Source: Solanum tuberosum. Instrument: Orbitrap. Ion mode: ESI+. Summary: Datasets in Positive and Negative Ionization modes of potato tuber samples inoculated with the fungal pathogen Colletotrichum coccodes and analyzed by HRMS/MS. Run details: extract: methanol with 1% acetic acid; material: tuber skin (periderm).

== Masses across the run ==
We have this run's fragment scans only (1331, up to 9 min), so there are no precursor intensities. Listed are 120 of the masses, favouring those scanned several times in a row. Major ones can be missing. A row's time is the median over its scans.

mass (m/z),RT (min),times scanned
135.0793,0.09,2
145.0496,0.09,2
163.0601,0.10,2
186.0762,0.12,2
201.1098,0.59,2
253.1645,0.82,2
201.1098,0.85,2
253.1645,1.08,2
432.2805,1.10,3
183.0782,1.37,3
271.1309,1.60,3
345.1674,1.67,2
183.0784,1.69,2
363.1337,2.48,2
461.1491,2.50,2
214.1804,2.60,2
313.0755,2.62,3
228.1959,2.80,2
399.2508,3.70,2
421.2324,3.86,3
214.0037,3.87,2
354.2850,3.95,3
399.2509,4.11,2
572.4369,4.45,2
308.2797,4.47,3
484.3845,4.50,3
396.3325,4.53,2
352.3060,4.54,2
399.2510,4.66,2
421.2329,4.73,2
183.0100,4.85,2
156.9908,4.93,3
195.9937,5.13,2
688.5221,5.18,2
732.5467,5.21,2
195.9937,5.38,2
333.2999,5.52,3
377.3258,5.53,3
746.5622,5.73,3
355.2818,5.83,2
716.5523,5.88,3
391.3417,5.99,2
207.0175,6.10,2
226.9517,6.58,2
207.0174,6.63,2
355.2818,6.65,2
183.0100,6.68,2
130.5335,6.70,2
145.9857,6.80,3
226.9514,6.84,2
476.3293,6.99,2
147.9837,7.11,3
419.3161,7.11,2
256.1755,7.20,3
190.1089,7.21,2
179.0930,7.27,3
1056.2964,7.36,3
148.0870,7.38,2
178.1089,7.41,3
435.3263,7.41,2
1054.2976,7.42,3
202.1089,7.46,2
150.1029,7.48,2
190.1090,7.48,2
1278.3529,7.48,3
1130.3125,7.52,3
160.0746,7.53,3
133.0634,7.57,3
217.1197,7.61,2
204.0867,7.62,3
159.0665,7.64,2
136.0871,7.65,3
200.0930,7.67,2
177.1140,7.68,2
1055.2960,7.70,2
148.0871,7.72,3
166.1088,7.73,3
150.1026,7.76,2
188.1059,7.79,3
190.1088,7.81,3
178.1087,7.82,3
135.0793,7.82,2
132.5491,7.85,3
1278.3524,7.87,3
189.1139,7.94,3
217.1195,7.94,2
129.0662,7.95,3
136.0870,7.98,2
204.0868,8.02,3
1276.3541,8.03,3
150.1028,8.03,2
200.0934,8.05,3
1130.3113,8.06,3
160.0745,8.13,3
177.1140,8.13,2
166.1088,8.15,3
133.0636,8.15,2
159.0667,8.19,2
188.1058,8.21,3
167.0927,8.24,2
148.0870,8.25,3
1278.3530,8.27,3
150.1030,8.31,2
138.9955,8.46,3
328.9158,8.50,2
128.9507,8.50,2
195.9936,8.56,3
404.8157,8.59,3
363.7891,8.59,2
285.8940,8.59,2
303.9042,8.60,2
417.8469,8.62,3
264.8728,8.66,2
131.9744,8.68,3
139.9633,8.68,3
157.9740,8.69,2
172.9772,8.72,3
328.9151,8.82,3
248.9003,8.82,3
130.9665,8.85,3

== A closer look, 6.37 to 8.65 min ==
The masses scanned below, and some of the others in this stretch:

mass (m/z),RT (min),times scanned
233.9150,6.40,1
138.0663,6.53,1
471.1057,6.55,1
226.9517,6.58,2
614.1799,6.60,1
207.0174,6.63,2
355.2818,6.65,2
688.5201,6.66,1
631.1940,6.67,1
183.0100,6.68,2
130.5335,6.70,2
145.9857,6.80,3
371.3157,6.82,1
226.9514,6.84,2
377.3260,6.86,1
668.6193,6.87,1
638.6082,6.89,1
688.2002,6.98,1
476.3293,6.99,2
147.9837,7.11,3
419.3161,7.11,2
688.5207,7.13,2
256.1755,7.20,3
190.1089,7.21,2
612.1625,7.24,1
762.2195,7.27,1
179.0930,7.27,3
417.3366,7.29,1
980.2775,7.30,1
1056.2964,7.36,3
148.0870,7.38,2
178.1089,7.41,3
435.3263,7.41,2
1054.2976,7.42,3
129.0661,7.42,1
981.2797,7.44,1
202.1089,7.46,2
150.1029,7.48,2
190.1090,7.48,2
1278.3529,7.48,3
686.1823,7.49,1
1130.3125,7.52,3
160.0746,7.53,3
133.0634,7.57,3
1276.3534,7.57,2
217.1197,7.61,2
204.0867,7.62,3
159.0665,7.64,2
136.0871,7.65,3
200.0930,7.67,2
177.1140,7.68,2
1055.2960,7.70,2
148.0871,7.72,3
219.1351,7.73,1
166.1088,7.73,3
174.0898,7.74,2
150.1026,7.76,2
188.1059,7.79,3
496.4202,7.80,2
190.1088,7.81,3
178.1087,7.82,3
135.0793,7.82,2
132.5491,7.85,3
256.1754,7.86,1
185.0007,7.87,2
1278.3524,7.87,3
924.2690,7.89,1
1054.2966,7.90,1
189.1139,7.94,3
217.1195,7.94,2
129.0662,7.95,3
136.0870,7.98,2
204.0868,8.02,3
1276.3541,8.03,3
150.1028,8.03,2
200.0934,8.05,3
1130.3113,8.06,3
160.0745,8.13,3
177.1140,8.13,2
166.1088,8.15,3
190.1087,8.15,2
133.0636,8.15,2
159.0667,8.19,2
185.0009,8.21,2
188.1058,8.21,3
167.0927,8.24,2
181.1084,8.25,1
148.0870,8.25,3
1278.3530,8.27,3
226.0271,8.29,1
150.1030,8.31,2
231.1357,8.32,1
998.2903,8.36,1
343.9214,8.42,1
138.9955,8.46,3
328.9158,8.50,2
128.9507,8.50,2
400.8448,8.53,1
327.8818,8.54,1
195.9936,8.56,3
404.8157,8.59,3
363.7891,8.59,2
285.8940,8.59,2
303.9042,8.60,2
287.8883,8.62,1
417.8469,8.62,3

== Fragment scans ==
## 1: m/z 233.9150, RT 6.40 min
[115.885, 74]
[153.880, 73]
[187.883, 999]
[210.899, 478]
Reads as inorganic or metal-containing ion. (p = 0.65)

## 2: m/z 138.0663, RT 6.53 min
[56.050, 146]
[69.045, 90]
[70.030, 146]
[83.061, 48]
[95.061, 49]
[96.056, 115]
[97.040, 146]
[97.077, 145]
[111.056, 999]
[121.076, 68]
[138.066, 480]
The ion is C6H8N3O+. (p = 1.00).
Fragment ions:
138.066: C6H8N3O+ precursor
111.056: C5H7N2O+
97.040: C4H5N2O+
96.056: C4H6N3+
95.061: C5H7N2+
83.061: C4H7N2+
70.030: C3H4NO+
69.045: C3H5N2+
56.050: C3H6N+

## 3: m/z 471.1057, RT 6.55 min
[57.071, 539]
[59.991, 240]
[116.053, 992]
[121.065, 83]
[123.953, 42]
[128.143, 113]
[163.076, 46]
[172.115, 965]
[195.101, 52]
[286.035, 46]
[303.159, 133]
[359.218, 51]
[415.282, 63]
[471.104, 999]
Reads as aluminium adduct ion (AlC17H25O12Na+). (p = 0.61)

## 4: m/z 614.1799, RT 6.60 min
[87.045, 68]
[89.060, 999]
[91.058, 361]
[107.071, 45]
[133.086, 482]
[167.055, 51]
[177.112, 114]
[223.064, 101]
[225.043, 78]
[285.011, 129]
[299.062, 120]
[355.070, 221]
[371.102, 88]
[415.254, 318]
By mass alone: 133.086 C6H13O3+, 89.060 C4H9O2+, 87.045 C4H7O2+.

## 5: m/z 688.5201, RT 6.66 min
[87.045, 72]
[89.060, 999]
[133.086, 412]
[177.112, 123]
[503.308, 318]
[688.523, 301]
Ion C34H74NO12+, likely [M+NH4]+ of C34H70O12; structure open. (p = 0.88). Likely class: Organooxygen compounds.
Fragment ions:
688.523: C34H74NO12+ precursor
503.308: C22H47O12+
177.112: C8H17O4+
133.086: C6H13O3+
89.060: C4H9O2+
87.045: C4H7O2+
Possible structures for C34H70O12 [M+NH4]+ (probability):
CCCCCCCCCCCCOCCOCCOCCOCCOCCOCCOCCOCCOCCOCCOCCO (0.19)
CCCCCCCCCCC(C)OCCOCCOCCOCCOCCOCCOCCOCCOCCOCCOCCO (in silico) (0.04)
other (0.77)

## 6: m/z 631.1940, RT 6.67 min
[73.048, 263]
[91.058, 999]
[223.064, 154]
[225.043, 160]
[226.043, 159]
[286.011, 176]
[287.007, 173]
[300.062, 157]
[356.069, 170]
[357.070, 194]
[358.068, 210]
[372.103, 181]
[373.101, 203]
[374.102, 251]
Formula only (level 4): ion C32H29F2N6O4S+; adduct uncertain.
Fragment ions:
226.043: C9H6F2N3O2+
225.043: C8H6FN4O3+
91.058: C4H11S+

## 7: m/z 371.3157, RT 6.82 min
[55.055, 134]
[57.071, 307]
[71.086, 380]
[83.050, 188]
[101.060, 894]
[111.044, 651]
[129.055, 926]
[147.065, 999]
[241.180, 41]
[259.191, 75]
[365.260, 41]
Putatively Di(2-ethylhexyl) adipate (C22H42O4, [M+H]+): CCCCC(CC)COC(=O)CCCCC(=O)OCC(CC)CCCC. Belongs to Lipids and lipid-like molecules > Fatty Acyls.
Fragment ions:
259.191: C14H27O4+ (piece *OC(=O)CCCCC(=O)OCC(CC)CCCC)
241.180: C14H25O3+ (piece *C(=O)CCCCC(=O)OCC(CC)CCCC)
147.065: C6H11O4+
129.055: C6H9O3+
111.044: C6H7O2+
101.060: C5H9O2+
83.050: C5H7O+
71.086: C5H11+
57.071: C4H9+ (piece *CCCC)
55.055: C4H7+

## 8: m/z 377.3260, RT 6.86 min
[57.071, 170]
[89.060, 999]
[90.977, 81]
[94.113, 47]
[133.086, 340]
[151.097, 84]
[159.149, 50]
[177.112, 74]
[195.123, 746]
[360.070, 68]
Ion C21H45O5+, likely [M+H]+ of C21H44O5; structure open. (p = 0.97). Likely class: Organooxygen compounds.
Fragment ions:
195.123: C8H19O5+
151.097: C6H15O4+
57.071: C4H9+
Possible structures for C21H44O5 [M+H]+ (probability):
2-[2-[2-(2-tridecoxyethoxy)ethoxy]ethoxy]ethanol, CCCCCCCCCCCCCOCCOCCOCCOCCO (0.28)
2-[2-[2-[2-(11-methyldodecoxy)ethoxy]ethoxy]ethoxy]ethanol, CC(C)CCCCCCCCCCOCCOCCOCCOCCO (0.03)
other (0.69)

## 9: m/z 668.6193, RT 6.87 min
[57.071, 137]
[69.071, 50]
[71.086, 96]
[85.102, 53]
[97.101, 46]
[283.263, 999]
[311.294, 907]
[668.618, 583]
The ion is C41H82NO5+.

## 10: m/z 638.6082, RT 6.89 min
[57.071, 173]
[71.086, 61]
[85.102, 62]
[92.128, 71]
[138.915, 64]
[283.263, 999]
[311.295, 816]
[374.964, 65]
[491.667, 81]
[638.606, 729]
By mass alone: 85.102 C6H13+, 71.086 C5H11+.

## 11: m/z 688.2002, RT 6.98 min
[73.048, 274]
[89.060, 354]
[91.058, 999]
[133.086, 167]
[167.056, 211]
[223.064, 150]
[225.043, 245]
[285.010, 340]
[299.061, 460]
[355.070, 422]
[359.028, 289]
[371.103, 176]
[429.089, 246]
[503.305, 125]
Reads as siloxane background ion. (p = 0.95)

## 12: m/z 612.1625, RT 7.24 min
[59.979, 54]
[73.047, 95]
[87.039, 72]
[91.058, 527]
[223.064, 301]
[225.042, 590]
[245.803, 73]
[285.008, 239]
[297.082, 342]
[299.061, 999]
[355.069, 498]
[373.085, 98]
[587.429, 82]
Reads as siloxane background ion. (p = 0.95)

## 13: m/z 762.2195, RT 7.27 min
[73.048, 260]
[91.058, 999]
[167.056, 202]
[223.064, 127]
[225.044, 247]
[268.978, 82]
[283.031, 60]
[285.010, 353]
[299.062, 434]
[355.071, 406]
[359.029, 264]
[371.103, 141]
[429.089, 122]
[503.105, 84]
Reads as siloxane background ion. (p = 0.95)

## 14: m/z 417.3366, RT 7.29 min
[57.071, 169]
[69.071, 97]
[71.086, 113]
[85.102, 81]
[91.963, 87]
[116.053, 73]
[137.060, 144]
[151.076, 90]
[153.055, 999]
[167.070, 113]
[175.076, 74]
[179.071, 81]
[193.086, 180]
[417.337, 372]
The ion is C27H45O3+. (p = 1.00).
Fragment ions:
417.337: C27H45O3+ precursor
193.086: C11H13O3+
179.071: C10H11O3+
175.076: C11H11O2+
167.070: C9H11O3+
153.055: C8H9O3+
151.076: C9H11O2+
137.060: C8H9O2+
85.102: C6H13+
71.086: C5H11+
69.071: C5H9+
57.071: C4H9+

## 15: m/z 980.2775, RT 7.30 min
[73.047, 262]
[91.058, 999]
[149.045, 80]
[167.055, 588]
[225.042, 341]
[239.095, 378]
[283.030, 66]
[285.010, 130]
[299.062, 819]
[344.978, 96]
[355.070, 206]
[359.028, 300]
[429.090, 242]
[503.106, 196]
Reads as siloxane background ion. (p = 0.95)

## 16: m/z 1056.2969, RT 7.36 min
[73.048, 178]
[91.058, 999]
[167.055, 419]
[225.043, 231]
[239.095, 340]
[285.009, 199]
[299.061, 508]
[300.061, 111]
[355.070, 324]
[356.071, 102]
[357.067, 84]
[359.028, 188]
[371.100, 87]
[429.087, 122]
Reads as siloxane background ion. (p = 0.95)

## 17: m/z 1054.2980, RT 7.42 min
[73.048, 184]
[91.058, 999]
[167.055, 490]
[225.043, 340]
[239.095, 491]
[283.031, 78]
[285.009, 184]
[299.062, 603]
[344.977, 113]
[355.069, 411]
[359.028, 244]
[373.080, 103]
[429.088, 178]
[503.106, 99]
Reads as siloxane background ion. (p = 0.95)

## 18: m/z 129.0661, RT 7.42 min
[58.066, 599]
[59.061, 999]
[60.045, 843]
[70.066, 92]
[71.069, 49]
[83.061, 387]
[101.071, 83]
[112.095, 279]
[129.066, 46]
The ion is C5H9N2O2+. (p = 0.99).
Fragment ions:
129.066: C5H9N2O2+ precursor
101.071: C4H9N2O+
83.061: C4H7N2+
70.066: C4H8N+
60.045: C2H6NO+
59.061: C2H7N2+
58.066: C3H8N+

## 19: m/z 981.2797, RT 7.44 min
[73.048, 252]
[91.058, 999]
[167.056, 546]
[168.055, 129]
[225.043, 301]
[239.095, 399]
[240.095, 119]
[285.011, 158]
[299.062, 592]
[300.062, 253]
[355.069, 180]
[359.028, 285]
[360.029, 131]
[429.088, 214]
Reads as siloxane background ion. (p = 0.95)

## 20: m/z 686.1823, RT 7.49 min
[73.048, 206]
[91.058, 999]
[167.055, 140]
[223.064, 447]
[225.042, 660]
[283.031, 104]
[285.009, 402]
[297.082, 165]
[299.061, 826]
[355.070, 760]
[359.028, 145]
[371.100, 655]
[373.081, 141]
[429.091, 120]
Reads as siloxane background ion. (p = 0.95)

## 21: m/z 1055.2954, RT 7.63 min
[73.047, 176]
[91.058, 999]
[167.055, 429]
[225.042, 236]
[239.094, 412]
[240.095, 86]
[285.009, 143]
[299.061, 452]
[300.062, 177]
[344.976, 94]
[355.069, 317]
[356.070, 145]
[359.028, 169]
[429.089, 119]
Reads as siloxane background ion. (p = 0.95)

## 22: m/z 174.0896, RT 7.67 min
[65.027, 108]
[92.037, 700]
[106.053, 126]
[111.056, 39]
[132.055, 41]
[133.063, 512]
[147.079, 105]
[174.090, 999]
Precursor loses HCN to 147.079.

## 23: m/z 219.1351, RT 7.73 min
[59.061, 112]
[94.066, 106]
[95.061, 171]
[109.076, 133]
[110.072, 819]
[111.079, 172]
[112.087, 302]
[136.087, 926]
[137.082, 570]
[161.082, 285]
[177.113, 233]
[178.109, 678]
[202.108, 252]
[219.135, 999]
Best ion formula, uncertain: C10H15N6+. (p = 0.74).
Fragment ions:
219.135: C10H15N6+ precursor
178.109: C8H12N5+
161.082: C8H9N4+
137.082: C6H9N4+
136.087: C7H10N3+
112.087: C5H10N3+
110.072: C5H8N3+
109.076: C6H9N2+
95.061: C5H7N2+
94.066: C6H8N+
59.061: C2H7N2+

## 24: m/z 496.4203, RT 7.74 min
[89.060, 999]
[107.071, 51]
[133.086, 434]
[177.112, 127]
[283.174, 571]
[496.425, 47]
By mass alone: 107.071 C4H11O3+, 89.060 C4H9O2+.

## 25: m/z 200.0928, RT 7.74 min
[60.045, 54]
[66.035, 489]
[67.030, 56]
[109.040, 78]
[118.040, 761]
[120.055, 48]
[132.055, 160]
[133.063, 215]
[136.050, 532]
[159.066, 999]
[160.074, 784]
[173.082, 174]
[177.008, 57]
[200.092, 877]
Precursor loses HCN to 173.082. By mass alone: 173.082 C8H13O4+, 159.066 C7H11O4+, 118.040 C6H4N3+, 67.030 C3H3N2+, 66.035 C4H4N+, 60.045 C2H6NO+.

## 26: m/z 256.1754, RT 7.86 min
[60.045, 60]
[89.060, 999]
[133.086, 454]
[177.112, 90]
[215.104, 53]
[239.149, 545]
pentaethylene glycol, OCCOCCOCCOCCOCCO; C10H22O6, [M+NH4]+. No standard was run. (p = 0.91). Likely class: Organooxygen compounds.
Fragment ions:
133.086: C6H13O3+ (piece *CCOCCOCCO)
89.060: C4H9O2+ (piece *CCOCCO)
Possible structures for C10H22O6 [M+NH4]+ (probability):
pentaethylene glycol, OCCOCCOCCOCCOCCO (0.91)
other (0.09)

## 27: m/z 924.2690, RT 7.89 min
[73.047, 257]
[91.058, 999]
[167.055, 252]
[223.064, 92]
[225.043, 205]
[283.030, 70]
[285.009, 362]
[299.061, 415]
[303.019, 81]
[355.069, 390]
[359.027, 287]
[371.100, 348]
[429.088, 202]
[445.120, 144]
Reads as siloxane background ion. (p = 0.95)

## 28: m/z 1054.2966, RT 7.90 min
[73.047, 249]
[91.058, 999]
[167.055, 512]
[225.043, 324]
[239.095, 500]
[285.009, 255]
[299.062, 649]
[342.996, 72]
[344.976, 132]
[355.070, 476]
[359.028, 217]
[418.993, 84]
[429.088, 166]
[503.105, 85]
Reads as siloxane background ion. (p = 0.95)

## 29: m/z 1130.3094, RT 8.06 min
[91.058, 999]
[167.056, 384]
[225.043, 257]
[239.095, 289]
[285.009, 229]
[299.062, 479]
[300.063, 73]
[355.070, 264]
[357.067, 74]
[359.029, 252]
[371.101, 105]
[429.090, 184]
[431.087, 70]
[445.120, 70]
Reads as siloxane background ion. (p = 0.95)

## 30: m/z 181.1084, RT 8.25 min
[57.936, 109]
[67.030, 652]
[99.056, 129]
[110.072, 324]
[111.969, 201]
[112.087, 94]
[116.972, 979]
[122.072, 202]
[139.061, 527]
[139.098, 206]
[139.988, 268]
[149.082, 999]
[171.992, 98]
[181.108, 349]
Ion C8H13N4O+, likely [M+H]+ of C8H12N4O; structure open. (p = 0.73).
Fragment ions:
181.108: C8H13N4O+ precursor
149.082: C7H9N4+
139.098: C6H11N4+
139.061: C5H7N4O+
122.072: C6H8N3+
112.087: C5H10N3+
110.072: C5H8N3+
99.056: C4H7N2O+
67.030: C3H3N2+

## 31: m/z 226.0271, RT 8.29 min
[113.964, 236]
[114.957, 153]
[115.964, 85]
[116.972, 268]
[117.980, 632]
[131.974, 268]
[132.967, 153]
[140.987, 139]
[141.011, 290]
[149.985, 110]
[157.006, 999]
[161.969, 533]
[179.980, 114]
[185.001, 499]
Reads as inorganic or metal-containing ion. (p = 0.80)

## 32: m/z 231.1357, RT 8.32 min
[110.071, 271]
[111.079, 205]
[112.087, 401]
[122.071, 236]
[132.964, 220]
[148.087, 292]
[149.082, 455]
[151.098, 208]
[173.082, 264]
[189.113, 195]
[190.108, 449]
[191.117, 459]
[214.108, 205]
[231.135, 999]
The ion is C11H15N6+. This ion alone may not settle the call. (p = 0.97).
Fragment ions:
231.135: C11H15N6+ precursor
191.117: C9H13N5+•
151.098: C7H11N4+
149.082: C7H9N4+
148.087: C8H10N3+
122.071: C6H8N3+
112.087: C5H10N3+
110.071: C5H8N3+

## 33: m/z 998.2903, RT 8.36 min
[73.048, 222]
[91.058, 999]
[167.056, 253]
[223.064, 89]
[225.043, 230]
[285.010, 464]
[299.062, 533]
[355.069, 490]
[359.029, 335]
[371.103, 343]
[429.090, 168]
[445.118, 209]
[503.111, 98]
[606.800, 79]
Reads as siloxane background ion. (p = 0.95)

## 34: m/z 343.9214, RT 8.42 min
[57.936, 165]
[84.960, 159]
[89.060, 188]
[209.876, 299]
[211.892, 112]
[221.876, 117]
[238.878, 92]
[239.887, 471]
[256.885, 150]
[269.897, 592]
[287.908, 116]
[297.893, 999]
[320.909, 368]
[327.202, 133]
Reads as inorganic or metal-containing ion. (p = 0.80)

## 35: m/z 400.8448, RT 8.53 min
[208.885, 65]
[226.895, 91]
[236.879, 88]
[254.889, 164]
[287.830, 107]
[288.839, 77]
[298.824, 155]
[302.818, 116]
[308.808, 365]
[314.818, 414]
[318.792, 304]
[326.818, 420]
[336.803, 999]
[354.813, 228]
Reads as inorganic or metal-containing ion. (p = 0.80)

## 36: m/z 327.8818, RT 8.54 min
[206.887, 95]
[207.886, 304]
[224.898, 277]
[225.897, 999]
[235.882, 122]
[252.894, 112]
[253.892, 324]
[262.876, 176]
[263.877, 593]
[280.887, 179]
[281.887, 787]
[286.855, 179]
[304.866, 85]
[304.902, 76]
Reads as inorganic or metal-containing ion. (p = 0.80)

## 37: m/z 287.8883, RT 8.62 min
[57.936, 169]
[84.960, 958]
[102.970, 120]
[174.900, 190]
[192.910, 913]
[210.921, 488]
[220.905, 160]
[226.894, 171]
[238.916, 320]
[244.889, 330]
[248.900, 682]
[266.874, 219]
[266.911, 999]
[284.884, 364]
Reads as inorganic or metal-containing ion. (p = 0.80)

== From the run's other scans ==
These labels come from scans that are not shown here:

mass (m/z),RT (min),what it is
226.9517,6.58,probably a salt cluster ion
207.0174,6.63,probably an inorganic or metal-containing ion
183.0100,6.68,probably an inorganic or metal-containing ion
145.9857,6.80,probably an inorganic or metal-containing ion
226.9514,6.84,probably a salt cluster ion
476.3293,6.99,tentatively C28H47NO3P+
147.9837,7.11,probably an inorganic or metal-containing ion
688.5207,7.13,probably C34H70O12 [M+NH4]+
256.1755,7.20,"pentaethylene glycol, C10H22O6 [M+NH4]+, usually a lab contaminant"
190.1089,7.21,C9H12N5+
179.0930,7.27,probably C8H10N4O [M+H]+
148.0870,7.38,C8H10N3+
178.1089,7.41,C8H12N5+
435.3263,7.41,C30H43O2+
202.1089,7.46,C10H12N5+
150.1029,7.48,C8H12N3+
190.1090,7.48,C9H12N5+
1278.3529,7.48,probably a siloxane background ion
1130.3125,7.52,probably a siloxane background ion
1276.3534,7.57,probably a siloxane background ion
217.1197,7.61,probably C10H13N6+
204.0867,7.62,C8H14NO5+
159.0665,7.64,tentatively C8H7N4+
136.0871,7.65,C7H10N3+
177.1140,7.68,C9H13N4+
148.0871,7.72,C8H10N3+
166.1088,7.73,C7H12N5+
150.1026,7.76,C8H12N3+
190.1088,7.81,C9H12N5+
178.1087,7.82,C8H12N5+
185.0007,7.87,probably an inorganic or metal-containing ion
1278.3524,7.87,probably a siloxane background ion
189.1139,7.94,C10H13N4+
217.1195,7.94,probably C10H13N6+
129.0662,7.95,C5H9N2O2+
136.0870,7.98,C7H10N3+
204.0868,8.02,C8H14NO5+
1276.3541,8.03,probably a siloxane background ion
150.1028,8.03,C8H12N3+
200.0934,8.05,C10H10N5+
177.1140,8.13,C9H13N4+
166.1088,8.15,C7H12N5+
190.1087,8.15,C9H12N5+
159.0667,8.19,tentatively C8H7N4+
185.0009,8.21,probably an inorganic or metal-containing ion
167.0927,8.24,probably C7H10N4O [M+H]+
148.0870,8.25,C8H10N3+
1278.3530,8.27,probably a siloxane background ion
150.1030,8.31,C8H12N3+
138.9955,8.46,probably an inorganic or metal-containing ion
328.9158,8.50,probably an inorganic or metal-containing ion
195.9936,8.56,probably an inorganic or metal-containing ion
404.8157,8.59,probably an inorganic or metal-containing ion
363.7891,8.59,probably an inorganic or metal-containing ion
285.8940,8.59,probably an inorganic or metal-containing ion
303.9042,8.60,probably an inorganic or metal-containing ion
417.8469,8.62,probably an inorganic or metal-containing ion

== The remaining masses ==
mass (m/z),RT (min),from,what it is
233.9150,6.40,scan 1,probably an inorganic or metal-containing ion
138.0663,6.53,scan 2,C6H8N3O+
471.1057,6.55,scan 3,probably an aluminium adduct ion
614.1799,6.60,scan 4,unknown
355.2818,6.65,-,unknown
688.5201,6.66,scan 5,probably C34H70O12 [M+NH4]+
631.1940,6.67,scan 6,C32H29F2N6O4S+
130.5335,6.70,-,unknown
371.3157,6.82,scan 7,"putatively Di(2-ethylhexyl) adipate, C22H42O4 [M+H]+, usually a lab contaminant"
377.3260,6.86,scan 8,probably C21H44O5 [M+H]+
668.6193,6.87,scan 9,probably C41H82NO5+
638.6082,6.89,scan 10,unknown
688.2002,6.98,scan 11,probably a siloxane background ion
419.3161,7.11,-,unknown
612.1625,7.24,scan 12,probably a siloxane background ion
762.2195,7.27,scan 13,probably a siloxane background ion
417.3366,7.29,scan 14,C27H45O3+
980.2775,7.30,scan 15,probably a siloxane background ion
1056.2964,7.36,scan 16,probably a siloxane background ion
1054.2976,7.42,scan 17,probably a siloxane background ion
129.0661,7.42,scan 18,C5H9N2O2+
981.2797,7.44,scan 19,probably a siloxane background ion
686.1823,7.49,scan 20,probably a siloxane background ion
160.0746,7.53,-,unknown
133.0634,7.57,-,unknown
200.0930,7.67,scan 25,unknown
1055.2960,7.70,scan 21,probably a siloxane background ion
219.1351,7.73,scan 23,tentatively C10H15N6+
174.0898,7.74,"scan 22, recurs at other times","unknown (perhaps background, or a peak's tail)"
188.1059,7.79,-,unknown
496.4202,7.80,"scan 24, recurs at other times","unknown (perhaps background, or a peak's tail)"
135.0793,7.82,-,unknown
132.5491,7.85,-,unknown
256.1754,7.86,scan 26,"pentaethylene glycol, C10H22O6 [M+NH4]+, usually a lab contaminant"
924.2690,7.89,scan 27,probably a siloxane background ion
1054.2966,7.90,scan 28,probably a siloxane background ion
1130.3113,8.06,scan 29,probably a siloxane background ion
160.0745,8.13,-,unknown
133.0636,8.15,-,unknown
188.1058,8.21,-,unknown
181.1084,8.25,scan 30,probably C8H12N4O [M+H]+
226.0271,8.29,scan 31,probably an inorganic or metal-containing ion
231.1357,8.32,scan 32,probably C11H15N6+
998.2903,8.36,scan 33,probably a siloxane background ion
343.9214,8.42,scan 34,probably an inorganic or metal-containing ion
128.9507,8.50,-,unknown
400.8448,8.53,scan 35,probably an inorganic or metal-containing ion
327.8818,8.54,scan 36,probably an inorganic or metal-containing ion
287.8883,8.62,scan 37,probably an inorganic or metal-containing ion